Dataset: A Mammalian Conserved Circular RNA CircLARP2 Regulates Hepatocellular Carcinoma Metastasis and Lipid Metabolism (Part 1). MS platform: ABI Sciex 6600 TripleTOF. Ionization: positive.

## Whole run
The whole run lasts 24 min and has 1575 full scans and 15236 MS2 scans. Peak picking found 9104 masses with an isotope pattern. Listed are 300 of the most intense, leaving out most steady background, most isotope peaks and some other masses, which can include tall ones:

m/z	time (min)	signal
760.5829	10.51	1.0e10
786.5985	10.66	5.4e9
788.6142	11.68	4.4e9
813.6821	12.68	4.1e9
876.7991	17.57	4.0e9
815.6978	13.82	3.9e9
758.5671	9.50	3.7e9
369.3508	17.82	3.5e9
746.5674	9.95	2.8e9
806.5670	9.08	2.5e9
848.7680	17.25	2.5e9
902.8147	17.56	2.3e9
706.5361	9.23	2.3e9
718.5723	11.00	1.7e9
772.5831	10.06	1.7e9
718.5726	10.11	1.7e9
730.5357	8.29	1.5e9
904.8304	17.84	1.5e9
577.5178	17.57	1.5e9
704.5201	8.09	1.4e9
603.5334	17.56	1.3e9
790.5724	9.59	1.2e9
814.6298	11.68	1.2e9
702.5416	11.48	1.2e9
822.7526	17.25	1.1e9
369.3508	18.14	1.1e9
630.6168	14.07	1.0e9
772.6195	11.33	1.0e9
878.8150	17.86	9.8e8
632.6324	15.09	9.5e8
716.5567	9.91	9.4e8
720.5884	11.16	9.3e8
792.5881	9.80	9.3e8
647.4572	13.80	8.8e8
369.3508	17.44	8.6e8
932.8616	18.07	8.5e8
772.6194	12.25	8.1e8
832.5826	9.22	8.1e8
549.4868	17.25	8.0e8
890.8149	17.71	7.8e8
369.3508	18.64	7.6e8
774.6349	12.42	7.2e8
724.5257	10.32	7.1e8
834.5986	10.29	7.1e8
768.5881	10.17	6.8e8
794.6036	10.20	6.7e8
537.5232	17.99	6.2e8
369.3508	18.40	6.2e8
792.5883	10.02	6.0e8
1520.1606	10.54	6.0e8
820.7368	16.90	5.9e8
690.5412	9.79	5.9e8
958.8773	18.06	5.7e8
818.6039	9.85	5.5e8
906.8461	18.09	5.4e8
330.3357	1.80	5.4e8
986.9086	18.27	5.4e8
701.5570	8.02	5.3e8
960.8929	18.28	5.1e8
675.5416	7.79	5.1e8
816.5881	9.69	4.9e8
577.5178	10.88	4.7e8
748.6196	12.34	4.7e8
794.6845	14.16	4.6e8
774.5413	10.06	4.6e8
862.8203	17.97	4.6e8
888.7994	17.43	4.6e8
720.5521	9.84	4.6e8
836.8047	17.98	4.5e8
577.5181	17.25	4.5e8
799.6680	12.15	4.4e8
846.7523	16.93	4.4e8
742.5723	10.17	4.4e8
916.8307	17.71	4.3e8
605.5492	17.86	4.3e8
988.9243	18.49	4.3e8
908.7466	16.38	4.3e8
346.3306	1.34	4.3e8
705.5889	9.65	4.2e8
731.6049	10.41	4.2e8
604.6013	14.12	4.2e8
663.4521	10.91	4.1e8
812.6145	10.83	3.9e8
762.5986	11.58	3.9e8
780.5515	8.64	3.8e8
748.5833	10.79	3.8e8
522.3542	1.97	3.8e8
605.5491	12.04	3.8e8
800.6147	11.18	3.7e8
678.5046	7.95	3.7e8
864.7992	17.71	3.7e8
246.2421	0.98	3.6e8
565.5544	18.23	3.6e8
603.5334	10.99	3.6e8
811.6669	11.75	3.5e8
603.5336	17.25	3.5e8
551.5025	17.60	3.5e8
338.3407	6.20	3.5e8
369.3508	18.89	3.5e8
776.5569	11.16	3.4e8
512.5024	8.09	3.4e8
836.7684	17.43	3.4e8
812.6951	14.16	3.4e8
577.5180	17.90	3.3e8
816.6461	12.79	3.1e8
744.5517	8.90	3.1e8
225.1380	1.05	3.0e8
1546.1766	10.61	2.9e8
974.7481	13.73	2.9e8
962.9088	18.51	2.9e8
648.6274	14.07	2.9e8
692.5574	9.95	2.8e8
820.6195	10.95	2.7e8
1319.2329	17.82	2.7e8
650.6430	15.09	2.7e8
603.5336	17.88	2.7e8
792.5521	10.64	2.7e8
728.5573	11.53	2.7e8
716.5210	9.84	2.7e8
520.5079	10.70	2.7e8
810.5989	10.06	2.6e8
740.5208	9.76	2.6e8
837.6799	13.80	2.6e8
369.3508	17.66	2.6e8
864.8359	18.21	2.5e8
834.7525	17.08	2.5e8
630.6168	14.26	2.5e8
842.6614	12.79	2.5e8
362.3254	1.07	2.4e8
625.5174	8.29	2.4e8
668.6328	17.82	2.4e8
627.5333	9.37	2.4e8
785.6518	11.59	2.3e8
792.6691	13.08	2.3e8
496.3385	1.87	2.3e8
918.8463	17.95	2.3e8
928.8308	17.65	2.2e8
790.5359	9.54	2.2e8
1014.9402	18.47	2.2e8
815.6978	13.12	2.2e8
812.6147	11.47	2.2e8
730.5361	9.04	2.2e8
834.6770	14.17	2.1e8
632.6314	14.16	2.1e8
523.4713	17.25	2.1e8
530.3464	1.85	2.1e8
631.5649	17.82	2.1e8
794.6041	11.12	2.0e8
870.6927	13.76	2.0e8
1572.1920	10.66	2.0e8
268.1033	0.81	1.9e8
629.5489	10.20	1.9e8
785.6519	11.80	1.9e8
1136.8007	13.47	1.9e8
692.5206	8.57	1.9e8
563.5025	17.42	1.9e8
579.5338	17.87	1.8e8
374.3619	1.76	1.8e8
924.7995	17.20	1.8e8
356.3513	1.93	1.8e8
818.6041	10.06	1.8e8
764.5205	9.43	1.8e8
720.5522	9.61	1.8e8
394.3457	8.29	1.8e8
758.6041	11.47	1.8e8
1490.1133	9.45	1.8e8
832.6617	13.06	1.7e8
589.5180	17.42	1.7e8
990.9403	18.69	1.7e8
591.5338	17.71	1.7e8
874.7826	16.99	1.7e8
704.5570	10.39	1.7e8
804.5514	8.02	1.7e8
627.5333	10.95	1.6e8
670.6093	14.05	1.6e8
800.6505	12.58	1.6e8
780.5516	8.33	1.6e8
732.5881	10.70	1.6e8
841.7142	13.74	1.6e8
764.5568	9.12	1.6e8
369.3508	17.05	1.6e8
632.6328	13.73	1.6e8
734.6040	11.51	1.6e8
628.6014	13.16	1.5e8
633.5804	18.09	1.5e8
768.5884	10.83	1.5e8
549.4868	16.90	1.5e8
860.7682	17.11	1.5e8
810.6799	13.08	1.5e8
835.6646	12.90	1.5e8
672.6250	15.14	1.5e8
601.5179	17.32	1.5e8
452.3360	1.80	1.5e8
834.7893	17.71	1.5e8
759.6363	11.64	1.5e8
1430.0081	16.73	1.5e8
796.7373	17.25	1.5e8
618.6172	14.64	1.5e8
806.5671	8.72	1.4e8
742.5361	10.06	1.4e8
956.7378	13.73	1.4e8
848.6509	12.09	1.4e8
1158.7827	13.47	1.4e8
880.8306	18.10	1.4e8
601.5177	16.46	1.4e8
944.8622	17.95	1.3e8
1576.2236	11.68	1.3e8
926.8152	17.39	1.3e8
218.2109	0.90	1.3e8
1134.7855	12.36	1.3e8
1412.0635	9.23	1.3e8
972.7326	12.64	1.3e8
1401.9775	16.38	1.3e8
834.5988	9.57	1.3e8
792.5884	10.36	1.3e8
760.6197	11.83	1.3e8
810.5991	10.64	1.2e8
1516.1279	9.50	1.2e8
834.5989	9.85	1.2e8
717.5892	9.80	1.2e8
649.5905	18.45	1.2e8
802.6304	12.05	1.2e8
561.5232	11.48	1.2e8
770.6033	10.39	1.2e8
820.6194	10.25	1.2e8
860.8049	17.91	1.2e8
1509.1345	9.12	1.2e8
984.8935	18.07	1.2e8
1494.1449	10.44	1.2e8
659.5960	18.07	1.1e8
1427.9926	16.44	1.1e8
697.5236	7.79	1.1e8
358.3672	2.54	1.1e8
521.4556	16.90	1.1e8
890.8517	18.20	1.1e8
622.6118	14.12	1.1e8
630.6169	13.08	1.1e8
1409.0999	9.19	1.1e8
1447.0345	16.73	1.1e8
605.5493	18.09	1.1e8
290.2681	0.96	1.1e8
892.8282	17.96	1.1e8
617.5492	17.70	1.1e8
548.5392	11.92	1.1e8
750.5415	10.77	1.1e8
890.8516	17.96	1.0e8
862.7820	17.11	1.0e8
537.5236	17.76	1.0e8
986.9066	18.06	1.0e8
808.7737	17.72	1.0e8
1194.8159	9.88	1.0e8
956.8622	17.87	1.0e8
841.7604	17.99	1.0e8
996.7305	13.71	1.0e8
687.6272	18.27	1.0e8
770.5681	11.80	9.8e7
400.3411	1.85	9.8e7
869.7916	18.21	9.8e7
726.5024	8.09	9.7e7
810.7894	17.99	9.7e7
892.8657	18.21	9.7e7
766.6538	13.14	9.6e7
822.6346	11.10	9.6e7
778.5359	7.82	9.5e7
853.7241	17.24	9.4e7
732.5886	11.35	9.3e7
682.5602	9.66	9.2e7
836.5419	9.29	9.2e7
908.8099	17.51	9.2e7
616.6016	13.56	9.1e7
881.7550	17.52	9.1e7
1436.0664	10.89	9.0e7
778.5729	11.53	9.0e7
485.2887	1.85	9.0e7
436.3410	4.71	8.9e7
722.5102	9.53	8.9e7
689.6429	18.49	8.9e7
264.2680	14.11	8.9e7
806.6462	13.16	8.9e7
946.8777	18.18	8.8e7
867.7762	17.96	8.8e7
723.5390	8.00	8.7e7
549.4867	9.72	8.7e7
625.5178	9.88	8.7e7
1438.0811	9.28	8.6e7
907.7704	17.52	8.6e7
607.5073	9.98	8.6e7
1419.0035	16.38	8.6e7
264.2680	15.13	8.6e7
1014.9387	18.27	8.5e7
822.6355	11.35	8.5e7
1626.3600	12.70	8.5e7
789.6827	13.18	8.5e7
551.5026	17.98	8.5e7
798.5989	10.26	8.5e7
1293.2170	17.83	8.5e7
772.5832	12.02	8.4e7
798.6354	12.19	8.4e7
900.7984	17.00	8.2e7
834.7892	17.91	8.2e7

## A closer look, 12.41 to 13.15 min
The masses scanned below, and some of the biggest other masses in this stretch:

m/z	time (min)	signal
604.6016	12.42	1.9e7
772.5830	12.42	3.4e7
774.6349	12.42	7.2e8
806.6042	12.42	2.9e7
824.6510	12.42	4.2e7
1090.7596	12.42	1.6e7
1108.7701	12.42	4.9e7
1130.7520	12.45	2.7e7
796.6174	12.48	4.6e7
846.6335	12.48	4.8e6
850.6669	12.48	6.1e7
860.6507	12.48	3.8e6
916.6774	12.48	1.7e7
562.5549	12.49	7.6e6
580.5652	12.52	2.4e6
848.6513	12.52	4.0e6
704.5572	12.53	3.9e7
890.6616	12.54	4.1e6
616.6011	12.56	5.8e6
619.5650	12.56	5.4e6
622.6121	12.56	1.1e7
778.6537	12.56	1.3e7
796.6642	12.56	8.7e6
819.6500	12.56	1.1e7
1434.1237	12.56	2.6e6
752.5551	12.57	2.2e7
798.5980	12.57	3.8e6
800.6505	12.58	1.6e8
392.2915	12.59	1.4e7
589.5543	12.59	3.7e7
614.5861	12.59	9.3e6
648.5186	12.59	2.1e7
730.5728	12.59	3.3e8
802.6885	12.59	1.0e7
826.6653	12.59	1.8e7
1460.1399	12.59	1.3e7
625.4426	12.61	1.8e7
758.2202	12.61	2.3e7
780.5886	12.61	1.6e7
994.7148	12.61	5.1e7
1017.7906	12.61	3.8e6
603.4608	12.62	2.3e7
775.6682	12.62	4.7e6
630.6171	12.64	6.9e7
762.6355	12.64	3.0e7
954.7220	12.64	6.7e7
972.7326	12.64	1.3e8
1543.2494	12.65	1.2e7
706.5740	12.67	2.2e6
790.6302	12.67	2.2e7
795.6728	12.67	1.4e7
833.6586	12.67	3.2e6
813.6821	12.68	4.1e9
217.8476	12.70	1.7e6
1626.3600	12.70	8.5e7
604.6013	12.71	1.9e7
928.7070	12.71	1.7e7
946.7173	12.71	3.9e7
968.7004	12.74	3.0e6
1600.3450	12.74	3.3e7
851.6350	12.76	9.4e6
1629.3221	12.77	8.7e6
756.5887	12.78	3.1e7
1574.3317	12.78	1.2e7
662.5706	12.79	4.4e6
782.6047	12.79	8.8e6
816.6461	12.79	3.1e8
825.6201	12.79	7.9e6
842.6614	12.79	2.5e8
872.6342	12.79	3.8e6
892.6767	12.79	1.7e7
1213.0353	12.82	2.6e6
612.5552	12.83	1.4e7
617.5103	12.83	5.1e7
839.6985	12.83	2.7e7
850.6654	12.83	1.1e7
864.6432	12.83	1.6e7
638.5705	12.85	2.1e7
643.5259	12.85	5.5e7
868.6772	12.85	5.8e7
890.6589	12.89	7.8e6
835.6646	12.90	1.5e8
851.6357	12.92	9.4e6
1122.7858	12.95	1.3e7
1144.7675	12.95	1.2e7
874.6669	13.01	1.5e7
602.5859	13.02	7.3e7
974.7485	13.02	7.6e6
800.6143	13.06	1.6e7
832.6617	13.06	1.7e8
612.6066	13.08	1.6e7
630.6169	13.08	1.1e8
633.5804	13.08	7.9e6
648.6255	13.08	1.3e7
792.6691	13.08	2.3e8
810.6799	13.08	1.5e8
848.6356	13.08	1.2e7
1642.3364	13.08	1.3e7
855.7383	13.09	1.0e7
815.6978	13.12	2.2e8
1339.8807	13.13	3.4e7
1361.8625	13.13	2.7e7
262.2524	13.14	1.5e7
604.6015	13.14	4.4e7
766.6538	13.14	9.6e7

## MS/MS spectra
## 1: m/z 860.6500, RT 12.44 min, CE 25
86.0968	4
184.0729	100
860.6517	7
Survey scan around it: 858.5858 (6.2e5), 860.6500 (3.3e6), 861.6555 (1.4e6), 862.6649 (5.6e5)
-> Best ion formula, uncertain: C51H91NO7P+.
Peaks:
  m/z 860.6517 C51H91NO7P+ (precursor)
  m/z 184.0729 C5H15NO4P+
  m/z 86.0968 C5H12N+

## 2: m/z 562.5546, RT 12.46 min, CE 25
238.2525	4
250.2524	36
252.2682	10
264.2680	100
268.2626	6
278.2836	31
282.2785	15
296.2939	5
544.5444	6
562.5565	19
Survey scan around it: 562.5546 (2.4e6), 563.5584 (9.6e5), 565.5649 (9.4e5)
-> Level 3: Cer 37:1;O2 | C37H73NO3 | [M+H-H2O]+.
Peaks:
  m/z 562.5565 C37H72NO2+ (precursor)
  m/z 544.5444 C37H70NO+ (loss of H2O)
  m/z 282.2785 C18H36NO+
  m/z 278.2836 C19H36N+
  m/z 264.2680 C18H34N+
  m/z 252.2682 C17H34N+
  m/z 250.2524 C17H32N+
  m/z 238.2525 C16H32N+

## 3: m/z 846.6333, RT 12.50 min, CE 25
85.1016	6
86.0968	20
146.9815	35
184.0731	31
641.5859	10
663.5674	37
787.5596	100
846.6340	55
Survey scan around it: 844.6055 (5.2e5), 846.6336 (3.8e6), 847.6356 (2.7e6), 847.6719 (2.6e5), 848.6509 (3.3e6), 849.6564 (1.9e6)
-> Probably PC O-40:4, C48H90NO7P, as [M+Na]+. This ion alone may not settle the call. Estimated probability 0.88.
Peaks:
  m/z 846.6340 C48H90NNaO7P+ (precursor)
  m/z 787.5596 C45H81NaO7P+ (loss of C3H9N)
  m/z 146.9815 C2H5NaO4P+
  m/z 86.0968 C5H12N+
  m/z 85.1016 C6H13+

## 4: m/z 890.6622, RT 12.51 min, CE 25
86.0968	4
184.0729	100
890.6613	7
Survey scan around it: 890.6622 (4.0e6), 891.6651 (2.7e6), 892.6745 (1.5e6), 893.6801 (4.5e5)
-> Level 3: PC 44:6 | C52H92NO8P | [M+H]+.
Peaks:
  m/z 890.6613 C52H93NO8P+ (precursor)
  m/z 184.0729 C5H15NO4P+
  m/z 86.0968 C5H12N+

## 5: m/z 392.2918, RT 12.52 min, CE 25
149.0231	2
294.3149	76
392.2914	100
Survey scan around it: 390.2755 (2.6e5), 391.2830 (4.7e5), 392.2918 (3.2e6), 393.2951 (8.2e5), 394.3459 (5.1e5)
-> Best ion formula, uncertain: C20H43NO4P+. Possibly formed in the source. Estimated probability 0.82.
Peaks:
  m/z 392.2914 C20H43NO4P+ (precursor)
  m/z 294.3149 C20H40N+ (loss of H3PO4)

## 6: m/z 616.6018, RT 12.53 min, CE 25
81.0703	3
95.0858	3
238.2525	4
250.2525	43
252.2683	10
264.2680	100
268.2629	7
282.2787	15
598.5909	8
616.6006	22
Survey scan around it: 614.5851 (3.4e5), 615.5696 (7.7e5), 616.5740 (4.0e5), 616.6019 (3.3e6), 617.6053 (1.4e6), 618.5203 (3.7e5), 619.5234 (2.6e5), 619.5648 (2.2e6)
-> ceramide; Cer 41:2;O2; C41H79NO3; [M+H-H2O]+.
Peaks:
  m/z 616.6006 C41H78NO2+ (precursor)
  m/z 598.5909 C41H76NO+ (loss of H2O)
  m/z 282.2787 C18H36NO+
  m/z 268.2629 C17H34NO+
  m/z 264.2680 C18H34N+
  m/z 252.2683 C17H34N+
  m/z 250.2525 C17H32N+
  m/z 238.2525 C16H32N+

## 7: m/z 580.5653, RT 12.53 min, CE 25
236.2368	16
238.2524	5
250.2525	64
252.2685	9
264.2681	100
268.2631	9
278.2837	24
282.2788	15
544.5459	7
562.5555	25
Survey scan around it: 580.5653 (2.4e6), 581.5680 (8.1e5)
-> Comes out with scan 2, and the two masses fit one molecule, C37H73NO3, as [M+H-H2O]+ there and [M+H]+ here. Lipid: Cer 37:1;O2 (C37H73NO3, [M+H]+).
Peaks:
  m/z 562.5555 C37H72NO2+ (loss of H2O)
  m/z 544.5459 C37H70NO+ (loss of 2 H2O)
  m/z 282.2788 C18H36NO+
  m/z 278.2837 C19H36N+
  m/z 268.2631 C17H34NO+
  m/z 264.2681 C18H34N+
  m/z 252.2685 C17H34N+
  m/z 250.2525 C17H32N+
  m/z 238.2524 C16H32N+
  m/z 236.2368 C16H30N+

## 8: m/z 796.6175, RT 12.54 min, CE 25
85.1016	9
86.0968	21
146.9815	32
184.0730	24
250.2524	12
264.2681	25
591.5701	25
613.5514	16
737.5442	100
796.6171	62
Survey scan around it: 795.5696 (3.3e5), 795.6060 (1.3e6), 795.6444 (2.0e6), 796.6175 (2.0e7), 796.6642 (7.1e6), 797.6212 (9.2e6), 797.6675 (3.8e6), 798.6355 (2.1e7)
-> Best ion formula, uncertain: C44H88NNaO7P+. Estimated probability 0.76. Class: Glycerophospholipids.
Peaks:
  m/z 796.6171 C44H88NNaO7P+ (precursor)
  m/z 737.5442 C41H79NaO7P+ (loss of C3H9N)
  m/z 264.2681 C18H34N+
  m/z 250.2524 C17H32N+
  m/z 146.9815 C2H5NaO4P+
  m/z 86.0968 C5H12N+
  m/z 85.1016 C6H13+

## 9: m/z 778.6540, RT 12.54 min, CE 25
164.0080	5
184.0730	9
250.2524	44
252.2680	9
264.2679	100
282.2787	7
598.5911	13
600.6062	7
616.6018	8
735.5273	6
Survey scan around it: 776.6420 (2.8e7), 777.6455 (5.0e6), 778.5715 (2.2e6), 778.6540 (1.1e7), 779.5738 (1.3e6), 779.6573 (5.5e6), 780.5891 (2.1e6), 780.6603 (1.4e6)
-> Likely formula C47H89NO8 ([M+H-H2O]+, ion C47H88NO7+). Estimated probability 0.97.
Peaks:
  m/z 616.6018 C41H78NO2+
  m/z 598.5911 C41H76NO+
  m/z 282.2787 C18H36NO+
  m/z 264.2679 C18H34N+
  m/z 252.2680 C17H34N+
  m/z 250.2524 C17H32N+

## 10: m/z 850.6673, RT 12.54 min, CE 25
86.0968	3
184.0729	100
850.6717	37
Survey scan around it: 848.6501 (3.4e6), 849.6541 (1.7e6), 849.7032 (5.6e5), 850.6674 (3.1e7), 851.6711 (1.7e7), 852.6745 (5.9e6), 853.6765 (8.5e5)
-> Probably PC O-42:5, C50H92NO7P, as [M+H]+. Estimated probability 0.89.
Peaks:
  m/z 850.6717 C50H93NO7P+ (precursor)
  m/z 184.0729 C5H15NO4P+

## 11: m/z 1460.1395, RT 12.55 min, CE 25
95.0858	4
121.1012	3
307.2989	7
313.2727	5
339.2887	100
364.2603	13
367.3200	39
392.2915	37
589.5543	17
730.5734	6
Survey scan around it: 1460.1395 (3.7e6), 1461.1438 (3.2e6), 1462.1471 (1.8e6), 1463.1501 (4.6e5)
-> Lipid PE O-36:2 (C41H80NO7P, [2M+H]+); chains and positions are not fixed. This ion alone may not settle the call. Estimated probability 0.92.
Peaks:
  m/z 392.2915 C20H43NO4P+
  m/z 367.3200 C23H43O3+
  m/z 364.2603 C18H39NO4P+
  m/z 339.2887 C21H39O3+
  m/z 307.2989 C21H39O+
  m/z 95.0858 C7H11+

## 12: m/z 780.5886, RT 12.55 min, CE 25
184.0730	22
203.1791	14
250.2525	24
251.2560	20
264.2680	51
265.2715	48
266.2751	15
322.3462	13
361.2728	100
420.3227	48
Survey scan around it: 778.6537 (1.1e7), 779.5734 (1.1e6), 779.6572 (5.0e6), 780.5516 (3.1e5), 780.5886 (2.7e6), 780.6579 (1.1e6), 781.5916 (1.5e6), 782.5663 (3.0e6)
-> Composition C45H83NO7P+; not identified further.

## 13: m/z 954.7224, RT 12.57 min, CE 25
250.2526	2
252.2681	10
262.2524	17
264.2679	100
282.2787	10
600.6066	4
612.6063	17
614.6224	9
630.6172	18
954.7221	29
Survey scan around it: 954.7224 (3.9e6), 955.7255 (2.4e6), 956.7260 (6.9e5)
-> A weak lead: Hex2Cer 42:2;O2, C54H101NO13, [M+H-H2O]+. Estimated probability 0.65.
Peaks:
  m/z 954.7221 C54H100NO12+ (precursor)
  m/z 630.6172 C42H80NO2+
  m/z 614.6224 C42H80NO+
  m/z 282.2787 C18H36NO+
  m/z 264.2679 C18H34N+
  m/z 262.2524 C18H32N+
  m/z 252.2681 C17H34N+

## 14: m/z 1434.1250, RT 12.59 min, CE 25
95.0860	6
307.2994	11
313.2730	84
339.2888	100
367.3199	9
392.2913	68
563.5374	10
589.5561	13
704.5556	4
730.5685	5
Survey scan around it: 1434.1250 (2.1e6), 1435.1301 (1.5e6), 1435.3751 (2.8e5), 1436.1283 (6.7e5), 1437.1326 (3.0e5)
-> Probably PE O-34:0, C39H80NO7P, as [2M+Na]+. This ion alone may not settle the call. Estimated probability 0.75.
Peaks:
  m/z 367.3199 C23H43O3+
  m/z 339.2888 C21H39O3+
  m/z 307.2994 C21H39O+
  m/z 95.0860 C7H11+

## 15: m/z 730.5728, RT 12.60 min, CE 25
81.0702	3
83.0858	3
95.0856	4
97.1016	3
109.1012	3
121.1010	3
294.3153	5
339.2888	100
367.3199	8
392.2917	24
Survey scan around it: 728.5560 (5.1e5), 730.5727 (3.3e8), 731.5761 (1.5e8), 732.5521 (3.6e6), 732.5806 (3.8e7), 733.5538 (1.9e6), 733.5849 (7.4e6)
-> Appears at about the same time as scan 11, and together they fit one molecule, C41H80NO7P, as [2M+H]+ there and [M+H]+ here. That would make the ion C41H81NO7P+.
Peaks:
  m/z 392.2917 C20H43NO4P+
  m/z 367.3199 C23H43O3+
  m/z 339.2888 C21H39O3+
  m/z 294.3153 C20H40N+
  m/z 95.0856 C7H11+

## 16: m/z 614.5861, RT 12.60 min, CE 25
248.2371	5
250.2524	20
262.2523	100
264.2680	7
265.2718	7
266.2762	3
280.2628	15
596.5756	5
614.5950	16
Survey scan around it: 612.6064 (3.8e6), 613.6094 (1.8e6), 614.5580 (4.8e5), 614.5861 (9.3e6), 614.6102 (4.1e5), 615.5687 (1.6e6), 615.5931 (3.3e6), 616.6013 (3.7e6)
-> Level 4: C41H76NO2+.
Peaks:
  m/z 596.5756 C41H74NO+ (loss of H2O)
  m/z 280.2628 C18H34NO+
  m/z 264.2680 C18H34N+
  m/z 262.2523 C18H32N+
  m/z 250.2524 C17H32N+
  m/z 248.2371 C17H30N+

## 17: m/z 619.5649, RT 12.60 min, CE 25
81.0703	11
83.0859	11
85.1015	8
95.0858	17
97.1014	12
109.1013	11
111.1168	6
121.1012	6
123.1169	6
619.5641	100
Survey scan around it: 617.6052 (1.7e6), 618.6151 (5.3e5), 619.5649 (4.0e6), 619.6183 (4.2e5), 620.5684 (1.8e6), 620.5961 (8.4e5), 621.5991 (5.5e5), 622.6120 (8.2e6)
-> Likely formula C40H76O5 ([M+H-H2O]+, ion C40H75O4+). Estimated probability 0.92. Class: Glycerolipids.
Peaks:
  m/z 619.5641 C40H75O4+ (precursor)
  m/z 123.1169 C9H15+
  m/z 121.1012 C9H13+
  m/z 111.1168 C8H15+
  m/z 109.1013 C8H13+
  m/z 97.1014 C7H13+
  m/z 95.0858 C7H11+
  m/z 85.1015 C6H13+
  m/z 83.0859 C6H11+
  m/z 81.0703 C6H9+

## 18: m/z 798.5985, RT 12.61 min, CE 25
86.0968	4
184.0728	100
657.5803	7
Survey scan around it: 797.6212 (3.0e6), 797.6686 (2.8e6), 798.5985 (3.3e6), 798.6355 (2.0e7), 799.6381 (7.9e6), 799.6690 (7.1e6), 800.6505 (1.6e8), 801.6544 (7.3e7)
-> Composition C45H85NO8P+; not identified further. Estimated probability 1.00.
Peaks:
  m/z 657.5803 C43H77O4+
  m/z 184.0728 C5H15NO4P+

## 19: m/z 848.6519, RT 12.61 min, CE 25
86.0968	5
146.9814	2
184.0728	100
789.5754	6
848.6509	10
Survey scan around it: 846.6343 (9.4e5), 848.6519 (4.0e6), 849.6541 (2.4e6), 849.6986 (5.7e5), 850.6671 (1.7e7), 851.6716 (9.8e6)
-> Likely formula C50H90NO7P ([M+H]+, ion C50H91NO7P+). Estimated probability 0.85.
Peaks:
  m/z 848.6509 C50H91NO7P+ (precursor)
  m/z 184.0728 C5H15NO4P+
  m/z 86.0968 C5H12N+

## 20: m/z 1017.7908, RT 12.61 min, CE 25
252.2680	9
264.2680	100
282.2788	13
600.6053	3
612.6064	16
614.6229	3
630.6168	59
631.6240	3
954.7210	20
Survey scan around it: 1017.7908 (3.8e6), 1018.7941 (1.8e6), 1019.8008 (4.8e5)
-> Lipid Hex2Cer 44:2;O2 (C56H105NO13, [M+NH4]+); chains and positions are not fixed. Estimated probability 0.99.
Peaks:
  m/z 282.2788 C18H36NO+
  m/z 264.2680 C18H34N+
  m/z 252.2680 C17H34N+

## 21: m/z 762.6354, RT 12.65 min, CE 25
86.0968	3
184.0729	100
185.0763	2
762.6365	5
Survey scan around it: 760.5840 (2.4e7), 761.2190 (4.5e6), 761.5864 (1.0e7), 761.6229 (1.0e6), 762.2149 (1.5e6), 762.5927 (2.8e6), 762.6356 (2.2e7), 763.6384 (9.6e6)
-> Composition C43H89NO7P+; not identified further. Estimated probability 0.97.
Peaks:
  m/z 762.6365 C43H89NO7P+ (precursor)
  m/z 184.0729 C5H15NO4P+

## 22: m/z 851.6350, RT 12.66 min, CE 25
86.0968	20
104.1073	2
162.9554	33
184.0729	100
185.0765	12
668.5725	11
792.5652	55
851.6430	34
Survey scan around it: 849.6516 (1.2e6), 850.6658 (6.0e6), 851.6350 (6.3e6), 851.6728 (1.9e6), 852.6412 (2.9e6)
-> A weak lead: SM 42:2;O2, C47H93N2O6P, [M+K]+. This ion alone may not settle the call. Estimated probability 0.58.
Peaks:
  m/z 851.6430 C47H93KN2O6P+ (precursor)
  m/z 792.5652 C44H84KNO6P+ (loss of C3H9N)
  m/z 162.9554 C2H5KO4P+
  m/z 86.0968 C5H12N+

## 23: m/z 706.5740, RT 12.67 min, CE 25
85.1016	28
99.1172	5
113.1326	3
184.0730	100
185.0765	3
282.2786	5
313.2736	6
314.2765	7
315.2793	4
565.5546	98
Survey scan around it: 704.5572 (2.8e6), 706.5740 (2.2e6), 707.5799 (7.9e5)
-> Composition C39H81NO7P+; not identified further. Estimated probability 0.99. Class: Glycerophospholipids.
Peaks:
  m/z 565.5546 C37H73O3+
  m/z 313.2736 C19H37O3+
  m/z 282.2786 C18H36NO+
  m/z 184.0730 C5H15NO4P+
  m/z 99.1172 C7H15+
  m/z 85.1016 C6H13+

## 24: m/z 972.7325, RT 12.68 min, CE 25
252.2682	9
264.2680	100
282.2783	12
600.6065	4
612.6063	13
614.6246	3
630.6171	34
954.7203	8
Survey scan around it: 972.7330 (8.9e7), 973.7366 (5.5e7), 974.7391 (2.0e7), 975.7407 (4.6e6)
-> Appears at about the same time as scan 13, and the two masses fit one molecule, C54H101NO13, as [M+H-H2O]+ there and [M+H]+ here. The ion is then C54H102NO13+.
Peaks:
  m/z 630.6171 C42H80NO2+
  m/z 264.2680 C18H34N+
  m/z 252.2682 C17H34N+

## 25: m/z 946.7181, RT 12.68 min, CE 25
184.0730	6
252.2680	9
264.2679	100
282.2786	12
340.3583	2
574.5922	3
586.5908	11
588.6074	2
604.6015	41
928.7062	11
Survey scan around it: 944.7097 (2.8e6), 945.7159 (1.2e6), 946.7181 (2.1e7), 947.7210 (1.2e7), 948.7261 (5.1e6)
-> Likely formula C52H99NO13 ([M+H]+, ion C52H100NO13+). Estimated probability 1.00. Class: Sphingolipids.
Peaks:
  m/z 928.7062 C52H98NO12+ (loss of H2O)
  m/z 604.6015 C40H78NO2+
  m/z 586.5908 C40H76NO+
  m/z 282.2786 C18H36NO+
  m/z 264.2679 C18H34N+
  m/z 252.2680 C17H34N+

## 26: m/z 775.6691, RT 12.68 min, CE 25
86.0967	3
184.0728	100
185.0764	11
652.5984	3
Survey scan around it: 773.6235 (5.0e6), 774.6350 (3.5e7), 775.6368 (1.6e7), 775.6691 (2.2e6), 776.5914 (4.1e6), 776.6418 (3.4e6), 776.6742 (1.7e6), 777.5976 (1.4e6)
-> Likely formula C44H91N2O6P ([M+H]+, ion C44H92N2O6P+). Estimated probability 0.99.
Peaks:
  m/z 184.0728 C5H15NO4P+

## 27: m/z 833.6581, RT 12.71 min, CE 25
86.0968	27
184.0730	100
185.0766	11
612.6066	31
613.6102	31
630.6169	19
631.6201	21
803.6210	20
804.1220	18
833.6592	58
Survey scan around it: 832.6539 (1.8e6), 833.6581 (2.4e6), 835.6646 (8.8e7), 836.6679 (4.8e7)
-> Low-mass fragments fit 86.0968 C5H12N+.

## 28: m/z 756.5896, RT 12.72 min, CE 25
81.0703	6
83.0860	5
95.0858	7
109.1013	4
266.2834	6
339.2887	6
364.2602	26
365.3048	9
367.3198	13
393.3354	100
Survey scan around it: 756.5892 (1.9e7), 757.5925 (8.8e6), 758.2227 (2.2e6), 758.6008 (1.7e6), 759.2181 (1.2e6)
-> Composition C43H83NO7P+; not identified further.

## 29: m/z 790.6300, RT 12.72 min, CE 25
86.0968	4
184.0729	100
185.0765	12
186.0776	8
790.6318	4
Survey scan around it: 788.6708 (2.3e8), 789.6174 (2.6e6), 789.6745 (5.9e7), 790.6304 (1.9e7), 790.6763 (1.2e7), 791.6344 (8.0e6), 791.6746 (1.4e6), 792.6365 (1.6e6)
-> [M+H]+ of PC 36:0, C44H88NO8P (rule-based lipid annotation).
Peaks:
  m/z 790.6318 C44H89NO8P+ (precursor)
  m/z 184.0729 C5H15NO4P+

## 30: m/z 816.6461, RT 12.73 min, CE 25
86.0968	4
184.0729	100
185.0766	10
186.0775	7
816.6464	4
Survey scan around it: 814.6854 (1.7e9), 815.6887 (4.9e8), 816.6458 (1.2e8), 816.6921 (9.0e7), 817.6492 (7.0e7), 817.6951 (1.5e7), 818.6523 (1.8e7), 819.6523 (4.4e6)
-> Level 3: PC 38:1 | C46H90NO8P | [M+H]+.
Peaks:
  m/z 816.6464 C46H91NO8P+ (precursor)
  m/z 184.0729 C5H15NO4P+

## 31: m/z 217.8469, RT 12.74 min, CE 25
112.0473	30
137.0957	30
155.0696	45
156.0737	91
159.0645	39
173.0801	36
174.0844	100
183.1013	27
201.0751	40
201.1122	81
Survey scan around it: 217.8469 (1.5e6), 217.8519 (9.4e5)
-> No annotation.

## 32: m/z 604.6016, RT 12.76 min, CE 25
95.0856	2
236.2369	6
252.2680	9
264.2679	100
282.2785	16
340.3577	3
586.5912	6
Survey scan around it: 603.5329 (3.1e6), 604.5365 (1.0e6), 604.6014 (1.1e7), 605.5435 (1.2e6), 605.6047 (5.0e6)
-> Appears at about the same time as scan 25, whose fragments include this mass, so it may be a piece broken off in the ion source. Without that clue: Composition C40H78NO2+; not identified further. Estimated probability 1.00. Class: Sphingolipids.
Peaks:
  m/z 586.5912 C40H76NO+ (loss of H2O)
  m/z 282.2785 C18H36NO+
  m/z 264.2679 C18H34N+
  m/z 252.2680 C17H34N+
  m/z 236.2369 C16H30N+

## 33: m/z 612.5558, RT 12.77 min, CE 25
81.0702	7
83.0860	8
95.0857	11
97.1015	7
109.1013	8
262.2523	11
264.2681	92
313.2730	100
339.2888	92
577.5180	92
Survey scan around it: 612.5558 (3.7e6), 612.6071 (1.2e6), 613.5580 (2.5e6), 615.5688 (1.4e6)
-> Composition C37H74NO5+; not identified further. Estimated probability 1.00.
Peaks:
  m/z 577.5180 C37H69O4+ (loss of H2O + NH3)
  m/z 339.2888 C21H39O3+
  m/z 313.2730 C19H37O3+
  m/z 264.2681 C18H34N+
  m/z 262.2523 C18H32N+
  m/z 109.1013 C8H13+
  m/z 97.1015 C7H13+
  m/z 95.0857 C7H11+
  m/z 83.0860 C6H11+
  m/z 81.0702 C6H9+

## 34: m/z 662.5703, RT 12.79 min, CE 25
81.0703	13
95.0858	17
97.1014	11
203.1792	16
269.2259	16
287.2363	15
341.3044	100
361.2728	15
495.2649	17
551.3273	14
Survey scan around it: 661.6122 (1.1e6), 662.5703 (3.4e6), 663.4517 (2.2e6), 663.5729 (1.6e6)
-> diacylglycerol; DG 18:0_20:4; C41H72O5; [M+NH4]+.
Peaks:
  m/z 341.3044 C21H41O3+
  m/z 287.2363 C20H31O+
  m/z 269.2259 C20H29+
  m/z 203.1792 C15H23+
  m/z 97.1014 C7H13+
  m/z 95.0858 C7H11+
  m/z 81.0703 C6H9+

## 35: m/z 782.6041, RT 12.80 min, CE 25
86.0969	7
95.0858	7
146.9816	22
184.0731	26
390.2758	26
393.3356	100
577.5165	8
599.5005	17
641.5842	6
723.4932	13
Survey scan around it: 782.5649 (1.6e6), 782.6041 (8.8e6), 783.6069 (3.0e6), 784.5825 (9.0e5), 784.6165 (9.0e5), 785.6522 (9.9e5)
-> Composition C45H85NO7P+; not identified further. Estimated probability 0.99. Class: Glycerophospholipids.
Peaks:
  m/z 393.3356 C25H45O3+
  m/z 390.2758 C24H38O4+•
  m/z 184.0731 C5H15NO4P+
  m/z 95.0858 C7H11+
  m/z 86.0969 C5H12N+

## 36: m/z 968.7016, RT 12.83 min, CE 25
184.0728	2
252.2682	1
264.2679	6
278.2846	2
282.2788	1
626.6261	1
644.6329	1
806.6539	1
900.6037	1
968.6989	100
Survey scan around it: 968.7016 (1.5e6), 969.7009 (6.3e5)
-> Elutes with scan 25, and together they fit one molecule, C52H99NO13, as [M+H]+ there and [M+Na]+ here. Lipid Hex2Cer 40:1;O2 (C52H99NO13, [M+Na]+); chains and positions are not fixed. This ion alone may not settle the call. Estimated probability 0.92.
Peaks:
  m/z 968.6989 C52H99NNaO13+ (precursor)
  m/z 806.6539 C48H88NO8+
  m/z 626.6261 C43H80NO+
  m/z 282.2788 C18H36NO+
  m/z 278.2846 C19H36N+
  m/z 264.2679 C18H34N+
  m/z 252.2682 C17H34N+

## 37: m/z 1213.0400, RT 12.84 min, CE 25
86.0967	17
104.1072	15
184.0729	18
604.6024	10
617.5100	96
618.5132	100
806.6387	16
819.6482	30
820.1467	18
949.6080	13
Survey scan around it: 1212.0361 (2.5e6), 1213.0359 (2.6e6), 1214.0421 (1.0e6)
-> Low-mass fragments fit 104.1072 C5H14NO+, 86.0967 C5H12N+.

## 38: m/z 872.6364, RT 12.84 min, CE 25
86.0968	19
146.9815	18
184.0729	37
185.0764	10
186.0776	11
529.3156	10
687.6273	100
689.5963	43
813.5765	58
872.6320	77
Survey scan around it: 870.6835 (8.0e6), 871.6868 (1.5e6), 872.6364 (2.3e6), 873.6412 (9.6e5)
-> Low-mass fragments fit 86.0968 C5H12N+.

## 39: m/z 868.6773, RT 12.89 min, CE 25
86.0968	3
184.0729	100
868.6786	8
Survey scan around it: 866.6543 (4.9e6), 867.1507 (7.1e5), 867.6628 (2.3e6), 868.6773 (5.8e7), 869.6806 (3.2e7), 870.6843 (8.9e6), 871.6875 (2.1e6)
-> Lipid PC 42:3 (C50H94NO8P, [M+H]+); chains and positions are not fixed. Estimated probability 0.93.
Peaks:
  m/z 868.6786 C50H95NO8P+ (precursor)
  m/z 184.0729 C5H15NO4P+

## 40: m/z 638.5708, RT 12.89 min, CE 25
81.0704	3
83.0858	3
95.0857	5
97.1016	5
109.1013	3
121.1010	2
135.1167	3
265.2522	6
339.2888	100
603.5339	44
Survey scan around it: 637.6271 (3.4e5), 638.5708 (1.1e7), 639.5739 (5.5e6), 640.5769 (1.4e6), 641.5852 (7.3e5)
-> Fragments are those of a diacylglycerol. Mass fits DG 18:1_18:1, C39H72O5, as [M+NH4]+. Double-bond positions are not determined.
Peaks:
  m/z 603.5339 C39H71O4+ (loss of H2O + NH3)
  m/z 339.2888 C21H39O3+
  m/z 265.2522 C18H33O+
  m/z 97.1016 C7H13+
  m/z 95.0857 C7H11+

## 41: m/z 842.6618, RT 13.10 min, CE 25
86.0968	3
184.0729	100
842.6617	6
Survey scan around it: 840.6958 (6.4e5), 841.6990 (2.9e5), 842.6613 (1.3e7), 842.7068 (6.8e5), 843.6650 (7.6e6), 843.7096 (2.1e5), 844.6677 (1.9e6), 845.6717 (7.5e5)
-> Likely formula C48H92NO8P ([M+H]+, ion C48H93NO8P+). Estimated probability 1.00. Class: Glycerophospholipids.
Peaks:
  m/z 842.6617 C48H93NO8P+ (precursor)
  m/z 184.0729 C5H15NO4P+

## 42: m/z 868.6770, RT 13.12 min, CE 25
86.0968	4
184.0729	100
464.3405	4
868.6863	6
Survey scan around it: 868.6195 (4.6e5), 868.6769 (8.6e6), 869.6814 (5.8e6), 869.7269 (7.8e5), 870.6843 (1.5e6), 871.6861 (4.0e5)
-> Lipid PC 42:3 (C50H94NO8P, [M+H]+); chains and positions are not fixed. Estimated probability 0.93.
Peaks:
  m/z 868.6863 C50H95NO8P+ (precursor)
  m/z 184.0729 C5H15NO4P+

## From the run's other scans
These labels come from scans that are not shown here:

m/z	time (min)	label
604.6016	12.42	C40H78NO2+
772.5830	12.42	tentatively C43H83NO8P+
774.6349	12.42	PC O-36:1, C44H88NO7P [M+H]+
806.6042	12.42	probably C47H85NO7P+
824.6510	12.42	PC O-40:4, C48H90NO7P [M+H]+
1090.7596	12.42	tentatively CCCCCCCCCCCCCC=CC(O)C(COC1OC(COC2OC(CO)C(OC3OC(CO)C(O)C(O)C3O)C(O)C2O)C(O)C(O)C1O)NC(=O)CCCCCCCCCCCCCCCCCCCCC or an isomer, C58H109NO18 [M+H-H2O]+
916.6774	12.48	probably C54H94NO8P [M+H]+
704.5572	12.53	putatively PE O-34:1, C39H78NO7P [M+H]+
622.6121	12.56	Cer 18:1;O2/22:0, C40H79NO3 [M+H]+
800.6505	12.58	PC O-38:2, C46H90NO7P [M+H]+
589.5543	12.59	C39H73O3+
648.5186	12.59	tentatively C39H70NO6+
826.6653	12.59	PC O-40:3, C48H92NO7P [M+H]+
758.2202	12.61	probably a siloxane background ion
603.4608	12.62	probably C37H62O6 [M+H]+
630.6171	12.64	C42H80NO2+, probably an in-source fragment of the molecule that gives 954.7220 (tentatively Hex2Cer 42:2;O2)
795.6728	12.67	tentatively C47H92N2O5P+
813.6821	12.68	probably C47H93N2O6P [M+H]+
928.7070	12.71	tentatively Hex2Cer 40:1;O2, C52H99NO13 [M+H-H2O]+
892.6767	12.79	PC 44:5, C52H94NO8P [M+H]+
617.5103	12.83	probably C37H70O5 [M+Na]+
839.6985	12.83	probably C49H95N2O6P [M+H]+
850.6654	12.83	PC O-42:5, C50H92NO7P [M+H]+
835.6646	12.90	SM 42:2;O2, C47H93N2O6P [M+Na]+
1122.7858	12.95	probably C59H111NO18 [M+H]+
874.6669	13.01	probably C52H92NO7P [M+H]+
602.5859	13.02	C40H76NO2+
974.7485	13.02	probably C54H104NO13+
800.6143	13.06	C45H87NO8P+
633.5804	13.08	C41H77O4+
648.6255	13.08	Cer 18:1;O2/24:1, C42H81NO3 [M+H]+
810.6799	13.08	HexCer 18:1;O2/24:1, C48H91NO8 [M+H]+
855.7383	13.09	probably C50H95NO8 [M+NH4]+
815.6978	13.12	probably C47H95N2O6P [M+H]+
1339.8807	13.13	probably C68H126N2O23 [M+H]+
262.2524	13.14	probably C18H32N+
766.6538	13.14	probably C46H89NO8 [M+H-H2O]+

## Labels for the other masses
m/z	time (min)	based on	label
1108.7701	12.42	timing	probably [M+H]+ of the molecule that gives 1090.7596 (C58H109NO18)
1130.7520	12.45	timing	probably [M+Na]+ of the molecule that gives 1090.7596 (C58H109NO18)
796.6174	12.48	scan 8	tentatively C44H88NNaO7P+
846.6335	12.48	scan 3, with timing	probably [M+Na]+ of the molecule that gives 824.6510 (PC O-40:4)
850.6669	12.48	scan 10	likely PC O-42:5, C50H92NO7P [M+H]+
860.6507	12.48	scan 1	tentatively C51H91NO7P+
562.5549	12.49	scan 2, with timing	probably [M+H-H2O]+ of the molecule that gives 580.5652 (Cer 37:1;O2)
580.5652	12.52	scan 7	Cer 37:1;O2, C37H73NO3 [M+H]+
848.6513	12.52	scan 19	probably C50H90NO7P [M+H]+
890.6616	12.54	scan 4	PC 44:6, C52H92NO8P [M+H]+
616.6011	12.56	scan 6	Cer 41:2;O2, C41H79NO3 [M+H-H2O]+
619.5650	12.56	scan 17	probably C40H76O5 [M+H-H2O]+
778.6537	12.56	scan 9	probably C47H89NO8 [M+H-H2O]+
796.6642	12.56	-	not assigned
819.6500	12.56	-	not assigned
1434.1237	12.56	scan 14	likely PE O-34:0, C39H80NO7P [2M+Na]+
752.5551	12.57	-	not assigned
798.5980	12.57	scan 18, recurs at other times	C45H85NO8P+ (perhaps background, or a peak's tail)
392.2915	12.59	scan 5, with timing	C20H43NO4P+, probably an in-source fragment of the molecule that gives 1460.1399 (likely PE O-36:2)
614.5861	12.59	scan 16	C41H76NO2+
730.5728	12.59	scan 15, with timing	probably [M+H]+ of the molecule that gives 1460.1399 (likely PE O-36:2)
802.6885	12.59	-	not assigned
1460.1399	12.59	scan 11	likely PE O-36:2, C41H80NO7P [2M+H]+
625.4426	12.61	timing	probably [M+Na]+ of the molecule that gives 603.4608 (C37H62O6)
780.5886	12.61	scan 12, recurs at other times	probably C45H83NO7P+ (perhaps background, or a peak's tail)
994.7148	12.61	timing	probably [M+Na]+ of the molecule that gives 954.7220 (tentatively Hex2Cer 42:2;O2)
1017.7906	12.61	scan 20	Hex2Cer 44:2;O2, C56H105NO13 [M+NH4]+
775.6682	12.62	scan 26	probably C44H91N2O6P [M+H]+
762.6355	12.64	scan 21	C43H89NO7P+
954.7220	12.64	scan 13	tentatively Hex2Cer 42:2;O2, C54H101NO13 [M+H-H2O]+
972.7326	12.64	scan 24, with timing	probably [M+H]+ of the molecule that gives 954.7220 (tentatively Hex2Cer 42:2;O2)
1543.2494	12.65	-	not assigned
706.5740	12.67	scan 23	C39H81NO7P+
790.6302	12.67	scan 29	PC 36:0, C44H88NO8P [M+H]+
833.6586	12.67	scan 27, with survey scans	probably an isotope peak of 832.6555
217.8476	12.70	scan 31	not assigned
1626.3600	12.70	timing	probably [2M+H]+ of the molecule that gives 813.6821 (C47H93N2O6P)
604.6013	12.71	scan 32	C40H78NO2+
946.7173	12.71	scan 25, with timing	probably [M+H]+ of the molecule that gives 968.7004 (likely Hex2Cer 40:1;O2)
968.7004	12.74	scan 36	likely Hex2Cer 40:1;O2, C52H99NO13 [M+Na]+
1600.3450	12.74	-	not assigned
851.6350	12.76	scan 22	tentatively SM 42:2;O2, C47H93N2O6P [M+K]+
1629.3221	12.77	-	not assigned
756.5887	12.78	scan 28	probably C43H83NO7P+
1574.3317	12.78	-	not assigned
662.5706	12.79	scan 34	DG 18:0_20:4, C41H72O5 [M+NH4]+
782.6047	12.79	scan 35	C45H85NO7P+
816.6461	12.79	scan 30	PC 38:1, C46H90NO8P [M+H]+
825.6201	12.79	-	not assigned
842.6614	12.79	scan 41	probably C48H92NO8P [M+H]+
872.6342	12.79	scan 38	not assigned
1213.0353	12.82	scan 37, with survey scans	probably an isotope peak of 1212.0333
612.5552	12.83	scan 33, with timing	probably [M+NH4]+ of the molecule that gives 617.5103 (C37H70O5)
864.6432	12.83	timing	probably [M+Na]+ of the molecule that gives 842.6614 (C48H92NO8P)
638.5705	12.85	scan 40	DG 18:1_18:1, C39H72O5 [M+NH4]+
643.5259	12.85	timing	probably [M+Na]+ of the molecule that gives 638.5705 (DG 18:1_18:1)
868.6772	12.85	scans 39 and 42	PC 42:3, C50H94NO8P [M+H]+
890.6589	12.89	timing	probably [M+Na]+ of the molecule that gives 868.6772 (PC 42:3)
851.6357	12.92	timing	probably [M+K]+ of the molecule that gives 835.6646 (SM 42:2;O2)
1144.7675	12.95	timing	probably [M+Na]+ of the molecule that gives 1122.7858 (C59H111NO18)
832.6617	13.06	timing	probably [M+Na]+ of the molecule that gives 810.6799 (HexCer 18:1;O2/24:1)
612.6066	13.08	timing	probably [M+H-2H2O]+ of the molecule that gives 648.6255 (Cer 18:1;O2/24:1)
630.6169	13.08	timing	probably [M+H-H2O]+ of the molecule that gives 648.6255 (Cer 18:1;O2/24:1)
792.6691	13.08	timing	probably [M+H-H2O]+ of the molecule that gives 810.6799 (HexCer 18:1;O2/24:1)
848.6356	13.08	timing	probably [M+K]+ of the molecule that gives 810.6799 (HexCer 18:1;O2/24:1)
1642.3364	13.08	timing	probably [2M+Na]+ of the molecule that gives 810.6799 (HexCer 18:1;O2/24:1)
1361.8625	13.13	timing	probably [M+Na]+ of the molecule that gives 1339.8807 (C68H126N2O23)
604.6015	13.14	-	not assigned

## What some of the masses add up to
- At 12.42 min, 2 masses probably come from one molecule, PC O-40:4 (C48H90NO7P): 824.6510 [M+H]+ and 846.6335 [M+Na]+.
- At 12.42 min, 3 masses probably come from one molecule, tentatively CCCCCCCCCCCCCC=CC(O)C(COC1OC(COC2OC(CO)C(OC3OC(CO)C(O)C(O)C3O)C(O)C2O)C(O)C(O)C1O)NC(=O)CCCCCCCCCCCCCCCCCCCCC or an isomer (C58H109NO18): 1090.7596 [M+H-H2O]+, 1108.7701 [M+H]+ and 1130.7520 [M+Na]+.
- At 12.52 min, 2 masses probably come from one molecule, Cer 37:1;O2 (C37H73NO3): 580.5652 [M+H]+ and 562.5549 [M+H-H2O]+.
- At 12.59 min, 3 masses probably come from one molecule, likely PE O-36:2 (C41H80NO7P): 1460.1399 [2M+H]+, 730.5728 [M+H]+ and 392.2915 fragment.
- At 12.62 min, 2 masses probably come from one molecule, C37H62O6: 603.4608 [M+H]+ and 625.4426 [M+Na]+.
- At 12.64 min, 4 masses probably come from one molecule, tentatively Hex2Cer 42:2;O2 (C54H101NO13): 954.7220 [M+H-H2O]+, 972.7326 [M+H]+, 994.7148 [M+Na]+ and 630.6171 fragment.
- At 12.68 min, 2 masses probably come from one molecule, C47H93N2O6P: 813.6821 [M+H]+ and 1626.3600 [2M+H]+.
- At 12.74 min, 2 masses probably come from one molecule, likely Hex2Cer 40:1;O2 (C52H99NO13): 968.7004 [M+Na]+ and 946.7173 [M+H]+.
- At 12.79 min, 2 masses probably come from one molecule, C48H92NO8P: 842.6614 [M+H]+ and 864.6432 [M+Na]+.
- At 12.83 min, 2 masses probably come from one molecule, C37H70O5: 617.5103 [M+Na]+ and 612.5552 [M+NH4]+.
- At 12.85 min, 2 masses probably come from one molecule, PC 42:3 (C50H94NO8P): 868.6772 [M+H]+ and 890.6589 [M+Na]+.
- At 12.85 min, 2 masses probably come from one molecule, DG 18:1_18:1 (C39H72O5): 638.5705 [M+NH4]+ and 643.5259 [M+Na]+.
- At 12.90 min, 2 masses probably come from one molecule, SM 42:2;O2 (C47H93N2O6P): 835.6646 [M+Na]+ and 851.6357 [M+K]+.
- At 12.95 min, 2 masses probably come from one molecule, C59H111NO18: 1122.7858 [M+H]+ and 1144.7675 [M+Na]+.
- At 13.08 min, 5 masses probably come from one molecule, HexCer 18:1;O2/24:1 (C48H91NO8): 810.6799 [M+H]+, 832.6617 [M+Na]+, 848.6356 [M+K]+, 792.6691 [M+H-H2O]+ and 1642.3364 [2M+Na]+.
- At 13.08 min, 3 masses probably come from one molecule, Cer 18:1;O2/24:1 (C42H81NO3): 648.6255 [M+H]+, 630.6169 [M+H-H2O]+ and 612.6066 [M+H-2H2O]+.
- At 13.13 min, 2 masses probably come from one molecule, C68H126N2O23: 1339.8807 [M+H]+ and 1361.8625 [M+Na]+.